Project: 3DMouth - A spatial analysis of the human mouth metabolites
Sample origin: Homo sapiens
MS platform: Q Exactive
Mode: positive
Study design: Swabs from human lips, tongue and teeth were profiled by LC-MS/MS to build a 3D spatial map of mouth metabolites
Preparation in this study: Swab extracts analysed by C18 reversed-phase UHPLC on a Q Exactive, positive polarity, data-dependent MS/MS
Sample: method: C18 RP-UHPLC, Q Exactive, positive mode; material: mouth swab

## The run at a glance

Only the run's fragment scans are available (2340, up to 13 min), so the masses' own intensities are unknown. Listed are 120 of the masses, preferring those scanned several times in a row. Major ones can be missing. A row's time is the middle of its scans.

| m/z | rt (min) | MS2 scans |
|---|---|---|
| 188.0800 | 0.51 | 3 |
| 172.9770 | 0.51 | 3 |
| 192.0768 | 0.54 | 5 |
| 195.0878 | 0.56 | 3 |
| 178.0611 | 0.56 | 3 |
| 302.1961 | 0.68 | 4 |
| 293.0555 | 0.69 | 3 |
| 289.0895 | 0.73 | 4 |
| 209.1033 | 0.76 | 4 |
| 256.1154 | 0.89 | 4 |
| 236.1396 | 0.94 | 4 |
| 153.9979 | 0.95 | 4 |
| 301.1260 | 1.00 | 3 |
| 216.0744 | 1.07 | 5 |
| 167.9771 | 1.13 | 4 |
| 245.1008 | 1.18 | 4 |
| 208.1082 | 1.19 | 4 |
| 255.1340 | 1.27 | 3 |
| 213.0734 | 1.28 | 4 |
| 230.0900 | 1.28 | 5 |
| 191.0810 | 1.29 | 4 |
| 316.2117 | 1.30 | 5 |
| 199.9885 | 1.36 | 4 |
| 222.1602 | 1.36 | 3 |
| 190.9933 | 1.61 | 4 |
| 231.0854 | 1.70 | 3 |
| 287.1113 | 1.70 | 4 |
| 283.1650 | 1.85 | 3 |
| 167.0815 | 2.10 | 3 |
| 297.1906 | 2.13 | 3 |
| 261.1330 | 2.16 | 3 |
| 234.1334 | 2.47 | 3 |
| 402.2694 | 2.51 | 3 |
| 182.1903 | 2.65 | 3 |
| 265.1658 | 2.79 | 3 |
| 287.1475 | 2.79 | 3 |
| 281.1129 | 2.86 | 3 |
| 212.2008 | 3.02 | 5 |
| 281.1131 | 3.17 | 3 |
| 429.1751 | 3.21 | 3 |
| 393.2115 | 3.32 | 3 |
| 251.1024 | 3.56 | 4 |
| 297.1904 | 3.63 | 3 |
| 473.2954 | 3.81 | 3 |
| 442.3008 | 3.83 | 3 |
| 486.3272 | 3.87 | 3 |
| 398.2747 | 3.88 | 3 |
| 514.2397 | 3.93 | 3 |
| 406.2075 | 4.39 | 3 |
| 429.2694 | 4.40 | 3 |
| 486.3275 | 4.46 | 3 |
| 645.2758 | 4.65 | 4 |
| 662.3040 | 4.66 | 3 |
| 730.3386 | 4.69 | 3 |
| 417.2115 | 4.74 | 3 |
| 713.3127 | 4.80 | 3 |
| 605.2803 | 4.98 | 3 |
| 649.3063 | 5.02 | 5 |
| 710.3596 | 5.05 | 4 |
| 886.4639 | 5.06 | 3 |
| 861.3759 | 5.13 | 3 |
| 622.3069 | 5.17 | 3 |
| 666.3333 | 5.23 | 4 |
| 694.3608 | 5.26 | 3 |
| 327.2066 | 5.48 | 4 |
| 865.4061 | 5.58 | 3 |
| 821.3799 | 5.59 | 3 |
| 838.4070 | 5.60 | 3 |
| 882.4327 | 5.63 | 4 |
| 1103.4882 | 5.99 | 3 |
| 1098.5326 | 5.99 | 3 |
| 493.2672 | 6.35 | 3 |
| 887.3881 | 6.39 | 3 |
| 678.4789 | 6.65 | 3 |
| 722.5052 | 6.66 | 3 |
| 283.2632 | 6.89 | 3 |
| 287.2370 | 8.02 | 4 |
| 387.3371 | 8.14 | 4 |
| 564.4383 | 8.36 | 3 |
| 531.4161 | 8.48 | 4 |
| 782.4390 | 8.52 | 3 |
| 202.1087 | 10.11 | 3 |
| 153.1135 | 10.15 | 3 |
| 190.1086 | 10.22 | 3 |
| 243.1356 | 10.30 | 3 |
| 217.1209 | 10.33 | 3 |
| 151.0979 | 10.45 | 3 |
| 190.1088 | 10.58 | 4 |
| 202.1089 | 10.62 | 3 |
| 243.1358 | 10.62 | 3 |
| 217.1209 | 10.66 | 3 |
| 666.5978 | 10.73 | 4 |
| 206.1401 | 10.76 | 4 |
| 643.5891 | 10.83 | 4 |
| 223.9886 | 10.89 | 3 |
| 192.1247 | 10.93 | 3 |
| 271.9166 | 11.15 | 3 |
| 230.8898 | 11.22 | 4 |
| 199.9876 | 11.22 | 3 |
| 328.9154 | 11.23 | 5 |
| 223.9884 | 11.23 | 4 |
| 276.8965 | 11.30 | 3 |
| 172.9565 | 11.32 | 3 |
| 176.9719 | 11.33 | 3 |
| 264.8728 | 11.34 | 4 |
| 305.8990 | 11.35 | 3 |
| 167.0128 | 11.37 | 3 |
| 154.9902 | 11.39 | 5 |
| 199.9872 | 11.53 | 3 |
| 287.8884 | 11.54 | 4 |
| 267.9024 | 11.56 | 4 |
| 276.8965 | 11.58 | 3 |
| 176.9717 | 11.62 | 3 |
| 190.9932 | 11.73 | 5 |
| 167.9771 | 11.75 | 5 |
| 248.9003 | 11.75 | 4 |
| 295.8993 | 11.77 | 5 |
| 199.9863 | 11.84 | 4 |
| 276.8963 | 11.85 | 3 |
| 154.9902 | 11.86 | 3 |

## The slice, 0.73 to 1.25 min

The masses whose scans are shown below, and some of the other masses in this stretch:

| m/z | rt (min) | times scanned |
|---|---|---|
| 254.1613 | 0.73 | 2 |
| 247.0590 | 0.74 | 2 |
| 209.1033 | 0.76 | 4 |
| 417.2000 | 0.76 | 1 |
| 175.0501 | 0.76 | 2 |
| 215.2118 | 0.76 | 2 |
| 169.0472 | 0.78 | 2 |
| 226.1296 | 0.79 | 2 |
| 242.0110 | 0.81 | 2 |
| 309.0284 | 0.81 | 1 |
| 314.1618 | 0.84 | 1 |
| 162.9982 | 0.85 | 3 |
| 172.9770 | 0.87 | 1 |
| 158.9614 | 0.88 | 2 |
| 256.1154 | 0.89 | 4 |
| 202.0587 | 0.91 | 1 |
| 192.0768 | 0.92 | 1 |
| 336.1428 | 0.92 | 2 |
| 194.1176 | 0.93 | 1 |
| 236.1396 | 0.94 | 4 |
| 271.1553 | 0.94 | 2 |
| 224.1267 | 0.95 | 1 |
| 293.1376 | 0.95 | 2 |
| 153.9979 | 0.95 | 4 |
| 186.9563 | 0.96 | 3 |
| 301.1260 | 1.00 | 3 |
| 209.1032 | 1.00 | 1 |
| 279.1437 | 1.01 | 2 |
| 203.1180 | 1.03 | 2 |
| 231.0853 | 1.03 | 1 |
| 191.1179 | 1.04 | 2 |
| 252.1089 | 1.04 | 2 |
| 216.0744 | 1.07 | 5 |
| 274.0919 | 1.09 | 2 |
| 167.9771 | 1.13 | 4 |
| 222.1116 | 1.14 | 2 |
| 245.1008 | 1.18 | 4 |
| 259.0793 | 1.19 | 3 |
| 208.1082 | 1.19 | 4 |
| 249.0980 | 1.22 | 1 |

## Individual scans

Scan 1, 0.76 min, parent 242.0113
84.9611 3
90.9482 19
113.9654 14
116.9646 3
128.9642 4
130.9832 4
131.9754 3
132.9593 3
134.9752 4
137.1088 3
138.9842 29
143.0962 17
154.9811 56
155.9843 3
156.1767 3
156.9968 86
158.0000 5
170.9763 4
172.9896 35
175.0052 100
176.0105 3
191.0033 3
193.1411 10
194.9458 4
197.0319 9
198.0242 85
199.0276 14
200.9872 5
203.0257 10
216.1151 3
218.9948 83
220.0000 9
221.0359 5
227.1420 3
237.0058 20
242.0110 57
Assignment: Reads as iron adduct ion (FeC8H12NO4+).

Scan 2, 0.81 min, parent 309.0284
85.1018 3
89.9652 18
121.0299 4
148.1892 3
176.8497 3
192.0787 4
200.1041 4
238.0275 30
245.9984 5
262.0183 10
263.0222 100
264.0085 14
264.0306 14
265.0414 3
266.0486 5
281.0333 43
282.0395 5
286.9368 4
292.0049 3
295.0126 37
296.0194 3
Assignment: Neutral losses: CO to 281.0333, CH3NO to 264.0085. Formula: undetermined. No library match.

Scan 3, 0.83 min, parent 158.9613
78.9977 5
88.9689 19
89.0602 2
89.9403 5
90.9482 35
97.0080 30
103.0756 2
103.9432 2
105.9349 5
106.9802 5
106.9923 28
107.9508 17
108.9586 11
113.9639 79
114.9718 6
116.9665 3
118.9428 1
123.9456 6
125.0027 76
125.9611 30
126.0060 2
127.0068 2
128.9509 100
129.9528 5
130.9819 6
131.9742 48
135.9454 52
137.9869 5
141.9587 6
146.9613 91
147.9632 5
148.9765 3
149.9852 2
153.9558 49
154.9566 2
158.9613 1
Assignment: Likely salt cluster ion.

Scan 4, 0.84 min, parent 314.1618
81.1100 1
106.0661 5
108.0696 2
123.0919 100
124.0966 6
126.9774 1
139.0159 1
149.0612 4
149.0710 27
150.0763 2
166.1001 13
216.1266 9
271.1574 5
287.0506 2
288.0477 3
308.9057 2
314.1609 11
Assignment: Best ion formula, uncertain: C16H20N5O2+. A better scan would help confirm this.
Peak formulas, by exact mass:
- m/z 106.0661 C7H8N+
- m/z 123.0919 C7H11N2+
- m/z 149.0612 C9H9O2+
- m/z 149.0710 C8H9N2O+
- m/z 166.1001 C10H14O2+•
- m/z 271.1574 C15H19N4O+ (loss of HNCO)
- m/z 314.1609 C16H20N5O2+ (precursor)

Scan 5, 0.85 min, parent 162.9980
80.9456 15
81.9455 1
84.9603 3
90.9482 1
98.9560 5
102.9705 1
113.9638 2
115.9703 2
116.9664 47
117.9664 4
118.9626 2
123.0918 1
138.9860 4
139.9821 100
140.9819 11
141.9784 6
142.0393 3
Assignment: Likely inorganic or metal-containing ion.

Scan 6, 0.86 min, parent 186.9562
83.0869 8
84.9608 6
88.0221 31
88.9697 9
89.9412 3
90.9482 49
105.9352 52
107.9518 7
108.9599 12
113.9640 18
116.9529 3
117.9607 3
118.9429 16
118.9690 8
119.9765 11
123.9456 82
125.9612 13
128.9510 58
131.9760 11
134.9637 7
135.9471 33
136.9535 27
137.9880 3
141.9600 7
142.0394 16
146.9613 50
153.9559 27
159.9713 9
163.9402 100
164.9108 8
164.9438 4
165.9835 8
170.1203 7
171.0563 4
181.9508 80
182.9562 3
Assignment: Likely inorganic or metal-containing ion.

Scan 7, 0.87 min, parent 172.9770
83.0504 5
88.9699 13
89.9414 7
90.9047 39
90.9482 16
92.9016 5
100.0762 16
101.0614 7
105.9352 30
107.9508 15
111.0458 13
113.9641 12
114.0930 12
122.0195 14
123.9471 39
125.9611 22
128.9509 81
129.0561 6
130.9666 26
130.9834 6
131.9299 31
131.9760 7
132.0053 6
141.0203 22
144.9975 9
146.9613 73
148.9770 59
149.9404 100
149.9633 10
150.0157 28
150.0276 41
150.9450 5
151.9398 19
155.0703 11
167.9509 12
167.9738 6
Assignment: Likely inorganic or metal-containing ion.

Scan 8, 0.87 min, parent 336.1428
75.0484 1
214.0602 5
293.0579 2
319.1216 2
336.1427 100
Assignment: Best ion formula, uncertain: C16H19N5NaO2+. This ion alone may not settle the call.
Peak formulas, by exact mass:
- m/z 214.0602 C9H9N3NaO2+
- m/z 336.1427 C16H19N5NaO2+ (precursor)

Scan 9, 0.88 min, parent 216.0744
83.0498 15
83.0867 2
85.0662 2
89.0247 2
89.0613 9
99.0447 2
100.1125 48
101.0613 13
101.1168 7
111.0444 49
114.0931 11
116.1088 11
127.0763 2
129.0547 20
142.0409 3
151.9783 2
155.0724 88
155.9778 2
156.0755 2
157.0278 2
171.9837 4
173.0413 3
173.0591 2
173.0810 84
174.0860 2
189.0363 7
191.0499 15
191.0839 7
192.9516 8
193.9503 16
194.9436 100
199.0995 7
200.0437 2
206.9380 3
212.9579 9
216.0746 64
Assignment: Best ion formula, uncertain: C9H11N3NaO2+. This ion alone may not settle the call. Some main peaks are unassigned, so the spectrum may be mixed.

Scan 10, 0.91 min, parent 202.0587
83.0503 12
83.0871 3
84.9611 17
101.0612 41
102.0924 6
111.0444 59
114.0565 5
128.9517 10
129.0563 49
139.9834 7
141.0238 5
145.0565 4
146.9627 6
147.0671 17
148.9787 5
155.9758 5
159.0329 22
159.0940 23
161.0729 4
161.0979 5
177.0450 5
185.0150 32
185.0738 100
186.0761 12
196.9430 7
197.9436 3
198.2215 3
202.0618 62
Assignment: Low-mass fragments fit 83.0503 C5H7O+. Formula: undetermined. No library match.

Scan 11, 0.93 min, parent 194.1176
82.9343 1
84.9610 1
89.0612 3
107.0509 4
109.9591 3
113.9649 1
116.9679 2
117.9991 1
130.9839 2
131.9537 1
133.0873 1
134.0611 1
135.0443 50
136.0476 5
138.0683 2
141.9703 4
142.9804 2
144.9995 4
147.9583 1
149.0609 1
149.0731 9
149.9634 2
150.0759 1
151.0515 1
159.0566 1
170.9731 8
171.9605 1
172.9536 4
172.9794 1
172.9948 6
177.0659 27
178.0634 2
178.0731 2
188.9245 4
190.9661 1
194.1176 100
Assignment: The ion is C11H16NO2+.

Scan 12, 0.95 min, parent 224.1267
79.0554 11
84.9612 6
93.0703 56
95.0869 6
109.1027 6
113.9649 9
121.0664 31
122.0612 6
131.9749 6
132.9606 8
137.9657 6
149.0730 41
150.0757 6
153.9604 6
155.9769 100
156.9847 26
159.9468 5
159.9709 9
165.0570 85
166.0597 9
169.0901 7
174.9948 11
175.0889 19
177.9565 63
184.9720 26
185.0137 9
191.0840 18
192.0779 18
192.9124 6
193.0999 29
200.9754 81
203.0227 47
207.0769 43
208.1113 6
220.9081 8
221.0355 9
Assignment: Low-mass fragments fit 93.0703 C7H9+. Formula: undetermined. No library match.

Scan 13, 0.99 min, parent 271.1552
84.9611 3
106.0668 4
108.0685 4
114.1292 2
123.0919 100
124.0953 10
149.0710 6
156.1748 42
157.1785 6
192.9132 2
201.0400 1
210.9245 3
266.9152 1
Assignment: Best ion formula, uncertain: C15H19N4O+. A better scan would help confirm this.
Ranked candidates for C15H18N4O [M+H]+:
- 1,3-bis(5-amino-2-methylphenyl)urea, Cc1ccc(N)cc1NC(=O)Nc1cc(N)ccc1C (0.23)
- 1,3-bis(3-amino-4-methylphenyl)urea, Cc1ccc(NC(=O)Nc2ccc(C)c(N)c2)cc1N (0.06)
- other (0.71)
Peak formulas, by exact mass:
- m/z 123.0919 C7H11N2+
- m/z 149.0710 C8H9N2O+

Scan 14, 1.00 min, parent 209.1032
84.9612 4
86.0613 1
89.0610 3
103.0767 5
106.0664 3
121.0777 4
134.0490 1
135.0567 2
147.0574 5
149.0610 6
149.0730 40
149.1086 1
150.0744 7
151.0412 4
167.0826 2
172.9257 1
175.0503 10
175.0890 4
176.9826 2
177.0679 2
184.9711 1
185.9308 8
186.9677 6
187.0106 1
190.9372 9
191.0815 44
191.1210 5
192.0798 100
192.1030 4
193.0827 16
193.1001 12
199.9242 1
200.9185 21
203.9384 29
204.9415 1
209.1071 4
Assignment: Best ion formula, uncertain: C9H13N4O2+. A better scan would help confirm this. Some main peaks are unassigned, so the spectrum may be mixed.

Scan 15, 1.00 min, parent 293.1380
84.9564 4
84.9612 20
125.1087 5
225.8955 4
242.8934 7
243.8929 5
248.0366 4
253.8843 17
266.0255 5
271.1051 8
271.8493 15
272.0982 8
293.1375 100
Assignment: The ion is C15H18N4NaO+. This ion alone may not settle the call.

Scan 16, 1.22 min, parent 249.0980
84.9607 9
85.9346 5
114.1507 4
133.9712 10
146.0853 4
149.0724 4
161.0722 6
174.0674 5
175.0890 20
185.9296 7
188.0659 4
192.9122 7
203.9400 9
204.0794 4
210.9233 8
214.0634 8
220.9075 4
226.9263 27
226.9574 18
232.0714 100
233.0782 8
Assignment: Neutral losses: NH3 to 232.0714. Tentative formulas, best first: C11H13N4O3+ 0.82. The first would be C11H12N4O3 as [M+H]+. Under C11H13N4O3+: fragment formulas: 232.0714 C11H10N3O3+, 174.0674 C9H8N3O+, 161.0722 C9H9N2O+, 149.0724 C8H9N2O+. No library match.

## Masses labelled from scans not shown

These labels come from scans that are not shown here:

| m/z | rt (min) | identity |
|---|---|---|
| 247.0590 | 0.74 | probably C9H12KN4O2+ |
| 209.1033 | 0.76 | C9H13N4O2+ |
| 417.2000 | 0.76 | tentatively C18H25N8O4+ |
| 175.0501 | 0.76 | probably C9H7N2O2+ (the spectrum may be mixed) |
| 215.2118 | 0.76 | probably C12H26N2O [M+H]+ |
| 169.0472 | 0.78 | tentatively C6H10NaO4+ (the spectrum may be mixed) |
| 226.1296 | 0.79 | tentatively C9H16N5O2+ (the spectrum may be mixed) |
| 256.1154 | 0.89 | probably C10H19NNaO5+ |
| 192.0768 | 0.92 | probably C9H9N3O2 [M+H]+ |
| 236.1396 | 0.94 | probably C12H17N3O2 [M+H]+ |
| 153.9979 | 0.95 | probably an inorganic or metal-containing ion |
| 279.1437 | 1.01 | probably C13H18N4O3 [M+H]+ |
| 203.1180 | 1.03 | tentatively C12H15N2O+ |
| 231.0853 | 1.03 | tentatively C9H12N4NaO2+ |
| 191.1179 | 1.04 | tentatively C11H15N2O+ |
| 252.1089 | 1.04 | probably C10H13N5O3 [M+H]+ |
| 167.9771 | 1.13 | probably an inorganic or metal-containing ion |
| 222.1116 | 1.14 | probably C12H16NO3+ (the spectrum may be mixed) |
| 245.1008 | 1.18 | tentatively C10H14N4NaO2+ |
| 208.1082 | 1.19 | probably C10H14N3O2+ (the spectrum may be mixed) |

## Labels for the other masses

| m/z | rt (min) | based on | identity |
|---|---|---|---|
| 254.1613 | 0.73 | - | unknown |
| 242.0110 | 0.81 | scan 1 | probably an iron adduct ion |
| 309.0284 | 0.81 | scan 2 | unknown |
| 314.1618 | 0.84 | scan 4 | tentatively C16H20N5O2+ |
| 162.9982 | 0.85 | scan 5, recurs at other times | probably an inorganic or metal-containing ion (perhaps background, or a peak's tail) |
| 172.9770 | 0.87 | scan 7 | probably an inorganic or metal-containing ion |
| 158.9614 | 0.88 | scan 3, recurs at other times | probably a salt cluster ion (perhaps background, or a peak's tail) |
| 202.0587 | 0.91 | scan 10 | unknown |
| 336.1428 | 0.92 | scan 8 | tentatively C16H19N5NaO2+ |
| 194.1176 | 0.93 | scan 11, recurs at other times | probably C11H16NO2+ (perhaps background, or a peak's tail) |
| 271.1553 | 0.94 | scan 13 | tentatively C15H19N4O+ |
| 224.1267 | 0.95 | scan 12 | unknown |
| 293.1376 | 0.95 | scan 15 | probably C15H18N4NaO+ |
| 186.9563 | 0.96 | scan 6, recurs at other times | probably an inorganic or metal-containing ion (perhaps background, or a peak's tail) |
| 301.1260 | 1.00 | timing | probably [M+Na]+ of the molecule that gives 279.1437 (C13H18N4O3) |
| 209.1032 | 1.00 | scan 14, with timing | probably [M+NH4]+ of the molecule that gives 192.0768 (C9H9N3O2) |
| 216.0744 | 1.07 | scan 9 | tentatively C9H11N3NaO2+ (the spectrum may be mixed) |
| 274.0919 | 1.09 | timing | probably [M+Na]+ of the molecule that gives 252.1089 (C10H13N5O3) |
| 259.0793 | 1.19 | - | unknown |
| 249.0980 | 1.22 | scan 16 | unknown |

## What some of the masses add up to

- At 0.92 min, 2 masses probably come from one molecule, C9H9N3O2: 192.0768 [M+H]+ and 209.1032 [M+NH4]+.
- At 1.01 min, 2 masses probably come from one molecule, C13H18N4O3: 279.1437 [M+H]+ and 301.1260 [M+Na]+.
- At 1.04 min, 2 masses probably come from one molecule, C10H13N5O3: 252.1089 [M+H]+ and 274.0919 [M+Na]+.